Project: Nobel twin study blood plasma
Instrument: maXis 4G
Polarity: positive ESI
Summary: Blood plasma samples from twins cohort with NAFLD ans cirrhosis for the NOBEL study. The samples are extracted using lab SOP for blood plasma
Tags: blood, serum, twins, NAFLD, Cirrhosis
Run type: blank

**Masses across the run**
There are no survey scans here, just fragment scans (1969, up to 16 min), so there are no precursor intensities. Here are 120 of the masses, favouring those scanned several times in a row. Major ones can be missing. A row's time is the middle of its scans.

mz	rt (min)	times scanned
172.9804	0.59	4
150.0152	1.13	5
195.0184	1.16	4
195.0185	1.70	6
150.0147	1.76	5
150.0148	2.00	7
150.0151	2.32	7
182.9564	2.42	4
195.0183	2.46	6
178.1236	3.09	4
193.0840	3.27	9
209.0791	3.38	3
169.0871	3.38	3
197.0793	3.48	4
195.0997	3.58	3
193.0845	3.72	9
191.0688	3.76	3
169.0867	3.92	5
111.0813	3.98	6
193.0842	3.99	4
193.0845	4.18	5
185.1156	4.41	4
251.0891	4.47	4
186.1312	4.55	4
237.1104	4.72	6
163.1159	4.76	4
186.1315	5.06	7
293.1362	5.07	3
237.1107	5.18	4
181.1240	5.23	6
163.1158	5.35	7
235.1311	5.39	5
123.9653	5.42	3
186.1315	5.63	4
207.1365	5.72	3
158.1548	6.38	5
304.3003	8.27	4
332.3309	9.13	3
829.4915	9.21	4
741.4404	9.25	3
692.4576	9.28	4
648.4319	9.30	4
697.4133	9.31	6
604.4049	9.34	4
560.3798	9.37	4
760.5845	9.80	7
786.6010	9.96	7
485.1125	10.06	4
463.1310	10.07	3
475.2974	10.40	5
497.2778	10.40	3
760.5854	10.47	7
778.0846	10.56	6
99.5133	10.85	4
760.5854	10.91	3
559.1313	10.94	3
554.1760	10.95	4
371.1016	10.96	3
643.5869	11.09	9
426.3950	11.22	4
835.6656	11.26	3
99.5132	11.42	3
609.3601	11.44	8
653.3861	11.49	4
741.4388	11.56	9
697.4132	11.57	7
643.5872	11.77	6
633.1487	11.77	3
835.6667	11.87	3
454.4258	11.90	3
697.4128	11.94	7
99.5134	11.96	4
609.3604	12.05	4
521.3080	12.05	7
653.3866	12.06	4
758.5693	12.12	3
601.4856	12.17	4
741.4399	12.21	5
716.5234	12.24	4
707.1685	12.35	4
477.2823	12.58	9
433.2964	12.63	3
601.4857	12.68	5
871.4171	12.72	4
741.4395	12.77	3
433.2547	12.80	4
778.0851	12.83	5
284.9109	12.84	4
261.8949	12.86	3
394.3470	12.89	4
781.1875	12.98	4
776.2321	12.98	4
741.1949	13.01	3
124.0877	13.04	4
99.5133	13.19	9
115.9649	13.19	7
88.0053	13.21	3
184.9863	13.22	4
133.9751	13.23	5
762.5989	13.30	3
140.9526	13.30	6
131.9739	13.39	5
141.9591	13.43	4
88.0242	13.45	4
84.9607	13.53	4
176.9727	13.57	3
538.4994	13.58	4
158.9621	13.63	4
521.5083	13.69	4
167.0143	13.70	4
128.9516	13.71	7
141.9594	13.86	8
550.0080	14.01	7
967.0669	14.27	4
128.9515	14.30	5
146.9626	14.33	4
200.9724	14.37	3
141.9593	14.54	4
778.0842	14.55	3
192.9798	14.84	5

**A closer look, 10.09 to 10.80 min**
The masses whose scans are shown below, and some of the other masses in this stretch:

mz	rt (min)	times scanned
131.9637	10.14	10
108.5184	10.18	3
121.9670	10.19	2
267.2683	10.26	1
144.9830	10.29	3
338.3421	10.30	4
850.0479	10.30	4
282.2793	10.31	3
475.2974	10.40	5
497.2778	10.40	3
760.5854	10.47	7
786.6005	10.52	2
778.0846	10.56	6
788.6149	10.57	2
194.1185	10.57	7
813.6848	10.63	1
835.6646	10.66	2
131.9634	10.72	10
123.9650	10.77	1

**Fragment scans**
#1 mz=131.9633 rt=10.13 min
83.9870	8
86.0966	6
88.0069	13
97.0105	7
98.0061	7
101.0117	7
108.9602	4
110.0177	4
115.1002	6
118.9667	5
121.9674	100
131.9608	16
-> Reads as inorganic or metal-containing ion. A better scan would help confirm this.

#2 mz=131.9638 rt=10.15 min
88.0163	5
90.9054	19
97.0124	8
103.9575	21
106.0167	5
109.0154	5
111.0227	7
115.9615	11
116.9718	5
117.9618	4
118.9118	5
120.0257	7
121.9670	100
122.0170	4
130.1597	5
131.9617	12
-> Reads as inorganic or metal-containing ion.

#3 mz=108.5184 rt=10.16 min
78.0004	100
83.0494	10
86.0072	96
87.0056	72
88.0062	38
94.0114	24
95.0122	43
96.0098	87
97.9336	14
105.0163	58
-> No confident match or formula.

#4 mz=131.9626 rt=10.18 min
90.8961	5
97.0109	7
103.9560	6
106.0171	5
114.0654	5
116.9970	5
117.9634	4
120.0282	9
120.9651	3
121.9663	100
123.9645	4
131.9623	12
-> Reads as inorganic or metal-containing ion.

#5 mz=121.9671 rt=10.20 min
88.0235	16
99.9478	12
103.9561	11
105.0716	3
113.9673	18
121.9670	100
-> Reads as inorganic or metal-containing ion.

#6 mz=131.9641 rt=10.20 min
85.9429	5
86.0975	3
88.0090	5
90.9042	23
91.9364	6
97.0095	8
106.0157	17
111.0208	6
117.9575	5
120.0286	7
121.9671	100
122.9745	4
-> Reads as inorganic or metal-containing ion.

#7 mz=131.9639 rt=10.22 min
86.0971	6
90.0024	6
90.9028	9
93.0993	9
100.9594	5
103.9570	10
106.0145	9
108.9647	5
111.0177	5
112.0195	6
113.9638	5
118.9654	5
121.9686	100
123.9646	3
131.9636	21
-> Reads as inorganic or metal-containing ion.

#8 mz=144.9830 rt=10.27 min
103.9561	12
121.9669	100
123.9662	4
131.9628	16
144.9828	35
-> Tentative composition C5H2N2NaS+. The call may need more than this one scan. Much of the strong signal is not assigned to this ion.

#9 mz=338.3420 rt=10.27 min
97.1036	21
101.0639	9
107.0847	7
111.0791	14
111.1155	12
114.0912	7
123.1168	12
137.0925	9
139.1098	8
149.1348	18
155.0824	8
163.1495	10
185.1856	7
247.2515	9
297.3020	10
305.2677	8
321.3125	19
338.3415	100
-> Tentative composition C22H44NO+.

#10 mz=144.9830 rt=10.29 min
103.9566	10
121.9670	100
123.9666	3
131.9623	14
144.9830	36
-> Tentative composition C5H2N2NaS+. The call may need more than this one scan. Much of the strong signal is not assigned to this ion.

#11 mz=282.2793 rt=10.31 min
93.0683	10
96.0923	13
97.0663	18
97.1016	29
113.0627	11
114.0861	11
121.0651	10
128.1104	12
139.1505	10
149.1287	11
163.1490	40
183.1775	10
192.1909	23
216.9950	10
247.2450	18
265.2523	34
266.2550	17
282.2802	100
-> Composition C18H36NO+; not identified further.

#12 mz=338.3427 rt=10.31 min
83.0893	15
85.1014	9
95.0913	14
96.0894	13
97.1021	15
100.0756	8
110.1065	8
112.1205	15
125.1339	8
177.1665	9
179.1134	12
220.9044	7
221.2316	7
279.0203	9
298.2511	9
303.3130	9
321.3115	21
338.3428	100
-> Composition C22H44NO+; not identified further. A better scan would help confirm this.

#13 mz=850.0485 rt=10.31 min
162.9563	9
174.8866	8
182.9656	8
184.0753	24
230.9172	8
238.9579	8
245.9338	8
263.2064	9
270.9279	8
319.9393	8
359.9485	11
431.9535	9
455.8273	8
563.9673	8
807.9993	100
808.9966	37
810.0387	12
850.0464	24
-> Precursor loses C3H6 to 807.9993.

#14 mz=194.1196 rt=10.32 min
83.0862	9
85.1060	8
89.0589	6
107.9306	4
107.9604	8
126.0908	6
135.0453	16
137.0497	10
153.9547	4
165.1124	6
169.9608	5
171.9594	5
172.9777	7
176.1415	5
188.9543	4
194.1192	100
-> Precursor loses C3H9N to 135.0453.

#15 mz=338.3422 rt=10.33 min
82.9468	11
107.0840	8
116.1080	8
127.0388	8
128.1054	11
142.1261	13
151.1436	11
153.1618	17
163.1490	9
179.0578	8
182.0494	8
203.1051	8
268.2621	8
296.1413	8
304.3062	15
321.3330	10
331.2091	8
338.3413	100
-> Composition C22H44NO+; not identified further. A better scan would help confirm this.

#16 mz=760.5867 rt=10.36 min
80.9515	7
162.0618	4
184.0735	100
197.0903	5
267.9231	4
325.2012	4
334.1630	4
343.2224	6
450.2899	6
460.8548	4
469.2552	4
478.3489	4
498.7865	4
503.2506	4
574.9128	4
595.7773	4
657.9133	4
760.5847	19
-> Likely the lipid PC 34:1 (C42H82NO8P, [M+H]+).
Fragment ions:
m/z 184.0735 C5H15NO4P+
m/z 343.2224 C15H36O6P+
m/z 760.5847 precursor

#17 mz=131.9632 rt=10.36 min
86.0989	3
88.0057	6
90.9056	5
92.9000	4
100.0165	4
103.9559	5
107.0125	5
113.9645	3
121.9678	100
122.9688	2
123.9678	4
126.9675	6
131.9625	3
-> Reads as inorganic or metal-containing ion.

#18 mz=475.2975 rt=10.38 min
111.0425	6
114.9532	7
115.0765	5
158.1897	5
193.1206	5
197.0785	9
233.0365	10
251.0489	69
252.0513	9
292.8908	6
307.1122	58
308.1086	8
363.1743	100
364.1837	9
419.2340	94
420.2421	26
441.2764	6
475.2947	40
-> Composition C28H44O4P+; not identified further. A better scan would help confirm this.

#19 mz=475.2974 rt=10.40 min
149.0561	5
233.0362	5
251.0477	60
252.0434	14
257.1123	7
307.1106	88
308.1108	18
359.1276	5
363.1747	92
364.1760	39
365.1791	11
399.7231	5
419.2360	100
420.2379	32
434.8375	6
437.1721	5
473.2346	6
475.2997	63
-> Tentative composition C28H44O4P+. A better scan would help confirm this.
Possible structures for C28H43O4P [M+H]+ (probability):
CC(C)(C)CC(C)(C)c1ccc(OP(=O)(O)Oc2ccc(C(C)(C)CC(C)(C)C)cc2)cc1: 0.15
bis(4-tert-butylphenyl) 2-ethylhexyl phosphate, CCCCC(CC)COP(=O)(Oc1ccc(C(C)(C)C)cc1)Oc1ccc(C(C)(C)C)cc1: 0.10
bis(2,4-ditert-butylphenyl) hydrogen phosphate, CC(C)(C)c1ccc(OP(=O)(O)Oc2ccc(C(C)(C)C)cc2C(C)(C)C)c(C(C)(C)C)c1: 0.06
bis(4-octylphenyl) hydrogen phosphate, CCCCCCCCc1ccc(OP(=O)(O)Oc2ccc(CCCCCCCC)cc2)cc1: 0.05
2-hexyldecyl diphenyl phosphate, CCCCCCCCC(CCCCCC)COP(=O)(Oc1ccccc1)Oc1ccccc1: 0.04
other: 0.60
Fragment ions:
m/z 233.0362 C12H10O3P+
m/z 307.1106 C16H20O4P+
m/z 419.2360 C24H36O4P+ (loss of C4H8)

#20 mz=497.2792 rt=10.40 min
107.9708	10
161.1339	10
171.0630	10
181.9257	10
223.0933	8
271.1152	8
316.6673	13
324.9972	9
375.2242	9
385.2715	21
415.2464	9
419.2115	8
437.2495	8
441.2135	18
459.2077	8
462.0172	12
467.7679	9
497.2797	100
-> Tentative composition C28H43NaO4P+. This ion alone may not settle the call.

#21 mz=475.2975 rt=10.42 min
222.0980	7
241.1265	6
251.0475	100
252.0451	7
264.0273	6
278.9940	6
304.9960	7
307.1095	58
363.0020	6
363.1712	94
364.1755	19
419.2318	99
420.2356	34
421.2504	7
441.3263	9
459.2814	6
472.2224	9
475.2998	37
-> [M+H]+ of C28H43O4P; best candidate, uncertain: bis(2,4-ditert-butylphenyl) hydrogen phosphate, CC(C)(C)c1ccc(OP(=O)(O)Oc2ccc(C(C)(C)C)cc2C(C)(C)C)c(C(C)(C)C)c1. A better scan would help confirm this.
Possible structures for C28H43O4P [M+H]+ (probability):
bis(2,4-ditert-butylphenyl) hydrogen phosphate, CC(C)(C)c1ccc(OP(=O)(O)Oc2ccc(C(C)(C)C)cc2C(C)(C)C)c(C(C)(C)C)c1: 0.53
bis(3,5-ditert-butylphenyl) hydrogen phosphate, CC(C)(C)c1cc(OP(=O)(O)Oc2cc(C(C)(C)C)cc(C(C)(C)C)c2)cc(C(C)(C)C)c1: 0.03
other: 0.44
Fragment ions:
m/z 251.0475 C12H12O4P+
m/z 307.1095 C16H20O4P+
m/z 363.1712 C20H28O4P+
m/z 421.2504 C24H38O4P+ (loss of C4H6)
m/z 475.2998 precursor

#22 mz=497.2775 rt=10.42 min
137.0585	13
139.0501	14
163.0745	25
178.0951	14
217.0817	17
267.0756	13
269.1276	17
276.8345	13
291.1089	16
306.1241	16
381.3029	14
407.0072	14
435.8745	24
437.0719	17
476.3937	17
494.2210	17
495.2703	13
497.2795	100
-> Appears at about the same time as scan 21, and together they fit one molecule, C28H43O4P, as [M+H]+ there and [M+Na]+ here. That would make the ion C28H43NaO4P+.

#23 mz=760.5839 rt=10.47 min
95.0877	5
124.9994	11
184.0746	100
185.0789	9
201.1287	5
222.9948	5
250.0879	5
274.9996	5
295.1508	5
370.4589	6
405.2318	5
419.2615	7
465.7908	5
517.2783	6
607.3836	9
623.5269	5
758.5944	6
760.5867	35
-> Level 3: PC 34:1 | C42H82NO8P | [M+H]+. Only the total of carbons and double bonds is known.
Fragment ions:
m/z 124.9994 C2H6O4P+
m/z 760.5867 precursor

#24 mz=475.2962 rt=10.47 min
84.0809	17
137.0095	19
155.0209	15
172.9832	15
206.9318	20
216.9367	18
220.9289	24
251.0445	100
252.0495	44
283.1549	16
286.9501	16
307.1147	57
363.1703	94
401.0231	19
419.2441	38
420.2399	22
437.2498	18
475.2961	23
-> No annotation.

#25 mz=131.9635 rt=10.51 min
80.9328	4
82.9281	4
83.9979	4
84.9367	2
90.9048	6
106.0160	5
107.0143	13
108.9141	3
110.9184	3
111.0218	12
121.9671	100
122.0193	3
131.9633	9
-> Reads as inorganic or metal-containing ion. A better scan would help confirm this.

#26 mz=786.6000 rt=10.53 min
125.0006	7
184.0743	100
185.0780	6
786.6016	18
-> Level 3: PC 36:2 | C44H84NO8P | [M+H]+.
Fragment ions:
m/z 125.0006 C2H6O4P+
m/z 184.0743 C5H15NO4P+
m/z 786.6016 precursor

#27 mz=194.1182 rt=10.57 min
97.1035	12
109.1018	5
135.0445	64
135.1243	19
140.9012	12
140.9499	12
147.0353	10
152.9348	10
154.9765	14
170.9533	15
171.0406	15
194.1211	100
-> Precursor loses C3H9N to 135.0445.

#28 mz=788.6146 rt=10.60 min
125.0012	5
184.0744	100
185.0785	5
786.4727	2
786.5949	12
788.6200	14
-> Lipid: PC 36:1 (C44H86NO8P, [M+H]+).

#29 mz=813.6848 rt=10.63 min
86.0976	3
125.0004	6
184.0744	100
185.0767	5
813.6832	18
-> Lipid: SM 42:2;O2 (C47H93N2O6P, [M+H]+).
Fragment ions:
m/z 125.0004 C2H6O4P+
m/z 813.6832 precursor

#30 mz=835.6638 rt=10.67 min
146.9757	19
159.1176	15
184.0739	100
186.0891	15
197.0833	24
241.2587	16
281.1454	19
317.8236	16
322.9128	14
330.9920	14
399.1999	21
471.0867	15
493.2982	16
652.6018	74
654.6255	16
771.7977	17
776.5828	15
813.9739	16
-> Comes out with scan 29, and together they fit one molecule, C47H93N2O6P, as [M+H]+ there and [M+Na]+ here. So this ion is probably C47H93N2NaO6P+.

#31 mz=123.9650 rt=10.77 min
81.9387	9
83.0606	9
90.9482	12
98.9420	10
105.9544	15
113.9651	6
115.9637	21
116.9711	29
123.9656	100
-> Reads as inorganic or metal-containing ion.

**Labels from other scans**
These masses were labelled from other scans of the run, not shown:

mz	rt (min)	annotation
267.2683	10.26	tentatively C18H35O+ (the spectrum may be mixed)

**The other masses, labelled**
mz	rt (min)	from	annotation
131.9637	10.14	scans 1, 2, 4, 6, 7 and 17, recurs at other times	probably an inorganic or metal-containing ion (perhaps background, or a peak's tail)
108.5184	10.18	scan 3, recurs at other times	unlabelled (perhaps background, or a peak's tail)
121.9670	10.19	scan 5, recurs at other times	probably an inorganic or metal-containing ion (perhaps background, or a peak's tail)
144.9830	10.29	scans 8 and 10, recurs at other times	tentatively C5H2N2NaS+ (the spectrum may be mixed) (perhaps background, or a peak's tail)
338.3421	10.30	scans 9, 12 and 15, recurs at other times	tentatively C22H44NO+ (perhaps background, or a peak's tail)
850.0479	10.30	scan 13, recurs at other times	unlabelled (perhaps background, or a peak's tail)
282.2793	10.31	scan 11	probably C18H36NO+
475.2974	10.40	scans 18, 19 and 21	tentatively bis(2,4-ditert-butylphenyl) hydrogen phosphate, C28H43O4P [M+H]+, usually a lab contaminant
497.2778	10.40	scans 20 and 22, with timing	probably [M+Na]+ of the molecule that gives 475.2974 (C28H43O4P), usually a lab contaminant
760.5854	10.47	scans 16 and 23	likely PC 34:1, C42H82NO8P [M+H]+
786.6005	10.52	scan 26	PC 36:2, C44H84NO8P [M+H]+
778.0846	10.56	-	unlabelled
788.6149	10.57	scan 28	PC 36:1, C44H86NO8P [M+H]+
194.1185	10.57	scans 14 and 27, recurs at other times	unlabelled (perhaps background, or a peak's tail)
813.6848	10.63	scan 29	SM 42:2;O2, C47H93N2O6P [M+H]+
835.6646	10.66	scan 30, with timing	probably [M+Na]+ of the molecule that gives 813.6848 (SM 42:2;O2)
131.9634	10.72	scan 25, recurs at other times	probably an inorganic or metal-containing ion (perhaps background, or a peak's tail)
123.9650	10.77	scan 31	probably an inorganic or metal-containing ion

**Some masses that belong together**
- At 10.40 min, 2 masses probably come from one molecule, tentatively bis(2,4-ditert-butylphenyl) hydrogen phosphate (C28H43O4P), usually a lab contaminant: 475.2974 [M+H]+ and 497.2778 [M+Na]+.
- At 10.63 min, 2 masses probably come from one molecule, SM 42:2;O2 (C47H93N2O6P): 813.6848 [M+H]+ and 835.6646 [M+Na]+.